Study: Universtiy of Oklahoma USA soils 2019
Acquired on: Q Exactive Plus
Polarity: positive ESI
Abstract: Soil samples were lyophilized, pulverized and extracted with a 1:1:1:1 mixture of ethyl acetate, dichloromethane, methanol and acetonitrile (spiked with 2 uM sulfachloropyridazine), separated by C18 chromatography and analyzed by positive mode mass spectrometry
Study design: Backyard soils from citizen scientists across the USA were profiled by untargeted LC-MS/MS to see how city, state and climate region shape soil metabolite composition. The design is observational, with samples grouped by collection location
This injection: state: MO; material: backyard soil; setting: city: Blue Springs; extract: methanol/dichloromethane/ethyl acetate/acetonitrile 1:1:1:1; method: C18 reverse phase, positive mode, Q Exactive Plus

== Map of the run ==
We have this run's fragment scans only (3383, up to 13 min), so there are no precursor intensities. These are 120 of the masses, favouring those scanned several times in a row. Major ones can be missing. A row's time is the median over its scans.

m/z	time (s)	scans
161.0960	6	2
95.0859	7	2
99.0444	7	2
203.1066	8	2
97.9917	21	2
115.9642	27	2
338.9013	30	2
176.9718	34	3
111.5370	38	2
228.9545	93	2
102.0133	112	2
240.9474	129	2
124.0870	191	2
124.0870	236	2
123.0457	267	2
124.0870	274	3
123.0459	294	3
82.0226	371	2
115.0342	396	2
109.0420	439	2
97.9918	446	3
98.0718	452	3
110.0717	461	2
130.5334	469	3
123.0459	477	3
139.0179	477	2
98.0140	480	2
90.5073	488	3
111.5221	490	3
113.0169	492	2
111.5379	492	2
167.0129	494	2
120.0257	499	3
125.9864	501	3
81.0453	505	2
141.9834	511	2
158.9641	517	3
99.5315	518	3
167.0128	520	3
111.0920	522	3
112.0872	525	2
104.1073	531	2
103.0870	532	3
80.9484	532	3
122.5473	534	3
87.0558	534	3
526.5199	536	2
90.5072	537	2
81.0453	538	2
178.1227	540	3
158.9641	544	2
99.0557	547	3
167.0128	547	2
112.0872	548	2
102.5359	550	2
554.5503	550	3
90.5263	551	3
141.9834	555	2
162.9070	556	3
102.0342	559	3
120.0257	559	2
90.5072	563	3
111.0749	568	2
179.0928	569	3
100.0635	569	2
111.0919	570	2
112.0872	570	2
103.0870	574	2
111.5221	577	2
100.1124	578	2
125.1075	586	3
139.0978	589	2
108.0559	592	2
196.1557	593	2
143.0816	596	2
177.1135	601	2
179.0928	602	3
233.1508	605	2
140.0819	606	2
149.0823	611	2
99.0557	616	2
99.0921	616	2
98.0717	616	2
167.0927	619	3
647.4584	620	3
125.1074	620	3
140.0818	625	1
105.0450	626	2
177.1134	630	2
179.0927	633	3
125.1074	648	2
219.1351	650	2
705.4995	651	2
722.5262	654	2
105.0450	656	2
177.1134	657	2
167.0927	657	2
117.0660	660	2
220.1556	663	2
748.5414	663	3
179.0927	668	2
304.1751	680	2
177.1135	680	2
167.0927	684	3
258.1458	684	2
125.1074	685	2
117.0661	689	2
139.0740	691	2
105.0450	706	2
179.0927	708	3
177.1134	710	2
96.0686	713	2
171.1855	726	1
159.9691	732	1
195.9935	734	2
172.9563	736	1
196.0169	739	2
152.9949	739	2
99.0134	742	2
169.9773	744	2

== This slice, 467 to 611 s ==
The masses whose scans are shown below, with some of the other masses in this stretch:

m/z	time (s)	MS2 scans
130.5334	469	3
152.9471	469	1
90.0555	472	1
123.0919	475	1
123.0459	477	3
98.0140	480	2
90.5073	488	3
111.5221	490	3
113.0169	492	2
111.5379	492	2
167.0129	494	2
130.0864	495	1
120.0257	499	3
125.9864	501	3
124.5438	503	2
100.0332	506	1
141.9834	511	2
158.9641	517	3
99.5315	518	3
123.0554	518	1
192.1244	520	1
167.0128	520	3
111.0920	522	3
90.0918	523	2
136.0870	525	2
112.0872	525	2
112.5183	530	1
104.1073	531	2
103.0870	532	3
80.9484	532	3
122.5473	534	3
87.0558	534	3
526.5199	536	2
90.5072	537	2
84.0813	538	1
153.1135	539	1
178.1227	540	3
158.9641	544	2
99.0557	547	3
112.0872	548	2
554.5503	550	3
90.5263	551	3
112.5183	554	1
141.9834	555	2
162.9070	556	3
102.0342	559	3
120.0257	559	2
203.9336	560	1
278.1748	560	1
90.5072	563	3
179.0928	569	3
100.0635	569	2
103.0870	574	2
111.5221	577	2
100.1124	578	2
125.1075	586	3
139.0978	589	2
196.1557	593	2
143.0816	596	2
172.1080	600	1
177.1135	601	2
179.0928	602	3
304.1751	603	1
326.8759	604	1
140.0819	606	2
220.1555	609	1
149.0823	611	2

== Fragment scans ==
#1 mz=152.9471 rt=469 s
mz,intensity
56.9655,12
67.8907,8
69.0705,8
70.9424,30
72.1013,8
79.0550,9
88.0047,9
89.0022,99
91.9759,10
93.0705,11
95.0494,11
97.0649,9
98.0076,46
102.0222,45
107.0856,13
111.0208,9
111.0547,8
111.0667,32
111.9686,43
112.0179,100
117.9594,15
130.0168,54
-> Formula: undetermined. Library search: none.

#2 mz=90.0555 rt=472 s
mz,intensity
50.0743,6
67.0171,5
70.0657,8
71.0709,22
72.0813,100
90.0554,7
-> Ion formula C3H8NO2+; adduct and structure open. A better scan would help confirm this. Some main peaks are unassigned, so the spectrum may be mixed.

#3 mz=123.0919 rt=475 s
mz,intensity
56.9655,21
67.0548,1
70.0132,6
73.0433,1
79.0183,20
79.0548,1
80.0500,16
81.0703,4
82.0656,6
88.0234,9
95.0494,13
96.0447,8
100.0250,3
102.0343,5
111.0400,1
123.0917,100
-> Ion formula C7H11N2+; adduct and structure open. A better scan would help confirm this.

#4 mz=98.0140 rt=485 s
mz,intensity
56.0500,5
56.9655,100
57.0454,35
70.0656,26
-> Formula: undetermined. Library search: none.

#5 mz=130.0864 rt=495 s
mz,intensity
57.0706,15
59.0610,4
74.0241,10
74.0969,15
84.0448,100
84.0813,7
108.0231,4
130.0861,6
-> [M+H]+ of C6H11NO2; best candidate, uncertain: Pipecolic acid, O=C(O)C1CCCCN1. Class: Carboxylic acids and derivatives.
Candidates for C6H11NO2 [M+H]+, with the chance of each:
  62% Pipecolic acid, O=C(O)C1CCCCN1
  38% other
Annotated peaks:
  130.0861: precursor
  84.0813: C5H10N+ loss of CH2O2
  84.0448: C4H6NO+ loss of C2H6O
  74.0969: C4H12N+ loss of C2O2
  74.0241: C2H4NO2+ loss of C4H8
  57.0706: C4H9+ loss of C2H3NO2

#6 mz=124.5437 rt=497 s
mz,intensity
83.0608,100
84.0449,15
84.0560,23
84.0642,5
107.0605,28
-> Formula: undetermined. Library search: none.

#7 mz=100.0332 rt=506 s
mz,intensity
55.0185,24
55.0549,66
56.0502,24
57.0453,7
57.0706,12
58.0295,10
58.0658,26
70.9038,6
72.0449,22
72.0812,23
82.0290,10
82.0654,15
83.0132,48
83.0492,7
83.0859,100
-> Fragments with one fitting formula: 55.0549 C4H7+. Formula: undetermined. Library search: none.

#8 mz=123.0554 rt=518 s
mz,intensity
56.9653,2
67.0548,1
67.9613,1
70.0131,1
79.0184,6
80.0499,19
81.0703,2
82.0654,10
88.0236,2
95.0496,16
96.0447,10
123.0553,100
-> Likely Nicotinamide, NC(=O)c1cccnc1 (C6H6N2O, [M+H]+). Class: Pyridines and derivatives.
Candidates for C6H6N2O [M+H]+, with the chance of each:
  76% Nicotinamide, NC(=O)c1cccnc1
  5% Isonicotinamide, NC(=O)c1ccncc1
  4% N-(azepin-2-ylidene)hydroxylamine, ON=c1cccccn1
  15% other
Annotated peaks:
  123.0553: precursor
  96.0447: C5H6NO+ loss of HCN
  80.0499: C5H6N+ loss of HNCO
  79.0184: C5H3O+ loss of CH4N2
  67.0548: C5H7+ loss of CN2O

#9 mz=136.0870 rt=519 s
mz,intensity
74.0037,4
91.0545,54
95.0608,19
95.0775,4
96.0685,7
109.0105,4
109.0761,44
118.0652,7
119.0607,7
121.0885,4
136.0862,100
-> Ion formula C7H10N3+; adduct and structure open.
Annotated peaks:
  136.0862: precursor
  119.0607: C7H7N2+ loss of NH3
  109.0761: C6H9N2+ loss of HCN
  95.0608: C5H7N2+ loss of C2H3N

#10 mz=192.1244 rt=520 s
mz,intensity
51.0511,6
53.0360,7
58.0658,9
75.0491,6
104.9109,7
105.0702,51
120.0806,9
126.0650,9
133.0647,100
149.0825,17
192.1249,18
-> Best ion formula, uncertain: C8H18NO4+. This spectrum alone may not be enough to confirm it.

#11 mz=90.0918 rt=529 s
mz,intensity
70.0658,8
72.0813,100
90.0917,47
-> Tentatively Dimethylethanolamine, CN(C)CCO or a related isomer (C4H11NO, [M+H]+). Class: Organonitrogen compounds.
Candidates for C4H11NO [M+H]+, with the chance of each:
  47% Dimethylethanolamine, CN(C)CCO
  53% other
Annotated peaks:
  90.0917: precursor
  72.0813: C4H10N+ loss of H2O

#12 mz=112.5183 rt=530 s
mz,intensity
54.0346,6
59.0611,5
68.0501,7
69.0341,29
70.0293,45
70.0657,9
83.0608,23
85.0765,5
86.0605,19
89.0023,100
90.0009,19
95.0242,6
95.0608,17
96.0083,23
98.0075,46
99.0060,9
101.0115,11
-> Formula: undetermined. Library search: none.

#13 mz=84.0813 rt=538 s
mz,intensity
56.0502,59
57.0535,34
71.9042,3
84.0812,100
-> Likely formula C5H9N ([M+H]+, ion C5H10N+).
Candidates for C5H9N [M+H]+, with the chance of each:
  22% Pentanenitrile, CCCCC#N
  5% 2-Methylbutyronitrile, CCC(C)C#N
  73% other
Annotated peaks:
  84.0812: precursor
  56.0502: C3H6N+ loss of C2H4

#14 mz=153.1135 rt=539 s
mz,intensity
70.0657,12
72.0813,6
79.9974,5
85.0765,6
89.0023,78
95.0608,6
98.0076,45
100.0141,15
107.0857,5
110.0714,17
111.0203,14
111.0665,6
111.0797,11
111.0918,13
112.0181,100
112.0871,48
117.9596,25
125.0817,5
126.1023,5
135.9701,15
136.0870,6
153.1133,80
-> Best ion formula, uncertain: C7H13N4+.

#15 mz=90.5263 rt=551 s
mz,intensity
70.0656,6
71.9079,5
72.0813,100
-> Formula: undetermined. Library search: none.

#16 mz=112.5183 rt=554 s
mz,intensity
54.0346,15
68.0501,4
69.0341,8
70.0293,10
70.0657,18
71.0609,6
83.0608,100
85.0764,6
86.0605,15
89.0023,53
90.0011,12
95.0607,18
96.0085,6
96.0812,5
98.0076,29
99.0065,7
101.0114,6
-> Formula: undetermined. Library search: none.

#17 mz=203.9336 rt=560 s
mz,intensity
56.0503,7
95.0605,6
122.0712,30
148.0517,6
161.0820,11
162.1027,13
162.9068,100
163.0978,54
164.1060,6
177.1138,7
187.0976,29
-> Formula: undetermined. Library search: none.

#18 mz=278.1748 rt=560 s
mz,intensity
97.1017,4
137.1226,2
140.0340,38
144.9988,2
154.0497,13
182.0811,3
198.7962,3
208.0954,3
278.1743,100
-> [M+H]+ of C16H23NO3; best candidate, uncertain: CC1CC(C)C2c3c(ccn(O)c3=O)OC(C)C2(C)C1.
Candidates for C16H23NO3 [M+H]+, with the chance of each:
  53% CC1CC(C)C2c3c(ccn(O)c3=O)OC(C)C2(C)C1
  10% C=CCC1CC(C)CC(C)C1c1c(O)ccn(O)c1=O
  9% Cordypyridone B, C=CC1(C)CC(C)CC(C)C1c1c(O)ccn(O)c1=O
  9% Hypocrellutin A, CC1CC(C)C2c3c(ccn(O)c3=O)OC(C)(C1)C2C
  4% Methyl pyridoxatin, C=CC1CC(C)CC(C)C1c1c(O)ccn(OC)c1=O
  15% other
Annotated peaks:
  278.1743: precursor
  182.0811: C9H12NO3+ loss of C7H12
  154.0497: C7H8NO3+ loss of C9H16
  140.0340: C6H6NO3+ loss of C10H18
  97.1017: C7H13+ loss of C9H11NO3

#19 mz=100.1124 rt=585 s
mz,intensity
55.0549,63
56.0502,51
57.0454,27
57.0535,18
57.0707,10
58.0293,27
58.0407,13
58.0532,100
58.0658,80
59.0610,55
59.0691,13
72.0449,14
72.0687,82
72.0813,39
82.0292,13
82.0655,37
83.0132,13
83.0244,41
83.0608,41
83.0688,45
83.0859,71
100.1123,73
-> Likely formula C6H13N ([M+H]+, ion C6H14N+).

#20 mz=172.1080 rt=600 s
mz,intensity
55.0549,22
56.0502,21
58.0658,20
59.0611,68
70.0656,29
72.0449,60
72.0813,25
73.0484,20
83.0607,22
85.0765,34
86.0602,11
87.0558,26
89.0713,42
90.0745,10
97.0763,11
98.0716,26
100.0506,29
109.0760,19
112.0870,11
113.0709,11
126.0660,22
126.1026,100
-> Likely formula C7H13N3O2 ([M+H]+, ion C7H14N3O2+).
Annotated peaks:
  126.1026: C6H12N3+ loss of CH2O2
  126.0660: C5H8N3O+ loss of C2H6O
  113.0709: C5H9N2O+ loss of C2H5NO
  112.0870: C5H10N3+ loss of C2H4O2
  109.0760: C6H9N2+ loss of CH5NO2
  100.0506: C3H6N3O+ loss of C4H8O
  98.0716: C4H8N3+ loss of C3H6O2
  97.0763: C5H9N2+ loss of C2H5NO2
  89.0713: C3H9N2O+ loss of C4H5NO
  87.0558: C3H7N2O+ loss of C4H7NO
  86.0602: C4H8NO+ loss of C3H6N2O
  85.0765: C4H9N2+ loss of C3H5NO2
  83.0607: C4H7N2+ loss of C3H7NO2
  72.0813: C4H10N+ loss of C3H4N2O2
  72.0449: C3H6NO+ loss of C4H8N2O
  70.0656: C4H8N+ loss of C3H6N2O2
  59.0611: C2H7N2+ loss of C5H7NO2
  58.0658: C3H8N+ loss of C4H6N2O2
  56.0502: C3H6N+ loss of C4H8N2O2
  55.0549: C4H7+ loss of C3H7N3O2

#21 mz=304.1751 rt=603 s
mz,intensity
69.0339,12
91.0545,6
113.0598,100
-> Likely C=C(C)C(=O)OCCOCCOCCOC(=O)C(=C)C (C14H22O6, [M+NH4]+). Class: Carboxylic acids and derivatives.
Candidates for C14H22O6 [M+NH4]+, with the chance of each:
  75% C=C(C)C(=O)OCCOCCOCCOC(=O)C(=C)C
  25% other
Annotated peaks:
  113.0598: C6H9O2+ from *CCOC(=O)C(=C)C
  91.0545: C7H7+
  69.0339: C4H5O+ from *C(=O)C(=C)C

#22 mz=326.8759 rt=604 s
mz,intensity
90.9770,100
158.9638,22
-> Reads as salt cluster ion (C2H6O6Cl2Na4K+).

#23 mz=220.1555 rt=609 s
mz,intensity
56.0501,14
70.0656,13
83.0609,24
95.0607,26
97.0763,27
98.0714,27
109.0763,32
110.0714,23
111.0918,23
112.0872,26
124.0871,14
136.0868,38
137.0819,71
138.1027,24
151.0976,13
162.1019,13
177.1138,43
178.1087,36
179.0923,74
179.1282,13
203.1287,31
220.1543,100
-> Neutral losses: NH3 to 203.1287, C3H6 to 178.1087. Fragments with one fitting formula: 136.0868 C7H10N3+, 111.0918 C6H11N2+, 109.0763 C6H9N2+, 97.0763 C5H9N2+, 95.0607 C5H7N2+, 83.0609 C4H7N2+, 70.0656 C4H8N+, 56.0501 C3H6N+. Commonly read as 70.0656 (proline immonium), though other structures fit. Formula: undetermined. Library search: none.

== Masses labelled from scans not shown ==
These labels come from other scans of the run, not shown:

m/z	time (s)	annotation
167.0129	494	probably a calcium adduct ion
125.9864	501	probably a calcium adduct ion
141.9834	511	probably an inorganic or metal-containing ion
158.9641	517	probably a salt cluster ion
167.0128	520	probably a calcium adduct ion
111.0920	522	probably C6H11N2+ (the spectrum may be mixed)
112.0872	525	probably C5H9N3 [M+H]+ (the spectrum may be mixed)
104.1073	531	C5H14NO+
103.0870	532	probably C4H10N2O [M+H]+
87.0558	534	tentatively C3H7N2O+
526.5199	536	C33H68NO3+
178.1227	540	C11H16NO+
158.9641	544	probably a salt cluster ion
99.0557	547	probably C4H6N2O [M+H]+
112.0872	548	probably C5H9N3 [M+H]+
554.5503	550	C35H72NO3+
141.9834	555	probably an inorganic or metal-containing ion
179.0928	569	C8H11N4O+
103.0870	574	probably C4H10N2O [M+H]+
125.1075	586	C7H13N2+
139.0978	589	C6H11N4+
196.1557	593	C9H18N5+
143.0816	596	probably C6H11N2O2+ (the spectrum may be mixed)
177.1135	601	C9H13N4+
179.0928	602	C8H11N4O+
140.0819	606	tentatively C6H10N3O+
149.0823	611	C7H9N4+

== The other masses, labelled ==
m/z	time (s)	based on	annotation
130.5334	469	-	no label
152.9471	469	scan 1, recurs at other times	no label (perhaps background, or a peak's tail)
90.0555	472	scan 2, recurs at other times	probably C3H8NO2+ (the spectrum may be mixed) (perhaps background, or a peak's tail)
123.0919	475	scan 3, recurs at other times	probably C7H11N2+ (perhaps background, or a peak's tail)
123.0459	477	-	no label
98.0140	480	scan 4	no label
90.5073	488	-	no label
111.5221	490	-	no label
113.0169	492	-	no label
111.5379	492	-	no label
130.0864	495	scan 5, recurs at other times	tentatively Pipecolic acid, C6H11NO2 [M+H]+ (perhaps background, or a peak's tail)
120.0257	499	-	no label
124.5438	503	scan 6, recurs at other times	no label (perhaps background, or a peak's tail)
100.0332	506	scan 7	no label
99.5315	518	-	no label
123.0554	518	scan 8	likely Nicotinamide, C6H6N2O [M+H]+
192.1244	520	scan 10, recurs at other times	tentatively C8H18NO4+ (perhaps background, or a peak's tail)
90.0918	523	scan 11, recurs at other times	tentatively Dimethylethanolamine or an isomer, C4H11NO [M+H]+ (perhaps background, or a peak's tail)
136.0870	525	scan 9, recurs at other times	C7H10N3+ (perhaps background, or a peak's tail)
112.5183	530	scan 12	no label
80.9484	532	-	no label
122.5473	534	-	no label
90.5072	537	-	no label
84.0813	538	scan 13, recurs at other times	probably C5H9N [M+H]+ (perhaps background, or a peak's tail)
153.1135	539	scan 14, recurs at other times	tentatively C7H13N4+ (perhaps background, or a peak's tail)
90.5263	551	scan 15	no label
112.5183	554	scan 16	no label
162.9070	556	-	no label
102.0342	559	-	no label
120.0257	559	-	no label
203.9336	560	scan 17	no label
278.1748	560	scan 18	tentatively CC1CC(C)C2c3c(ccn(O)c3=O)OC(C)C2(C)C1, C16H23NO3 [M+H]+
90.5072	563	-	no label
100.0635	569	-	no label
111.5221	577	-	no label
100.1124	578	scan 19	probably C6H13N [M+H]+
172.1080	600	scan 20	probably C7H13N3O2 [M+H]+
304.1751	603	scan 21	likely C=C(C)C(=O)OCCOCCOCCOC(=O)C(=C)C, C14H22O6 [M+NH4]+, usually a lab contaminant
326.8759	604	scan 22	probably a salt cluster ion
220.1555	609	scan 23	no label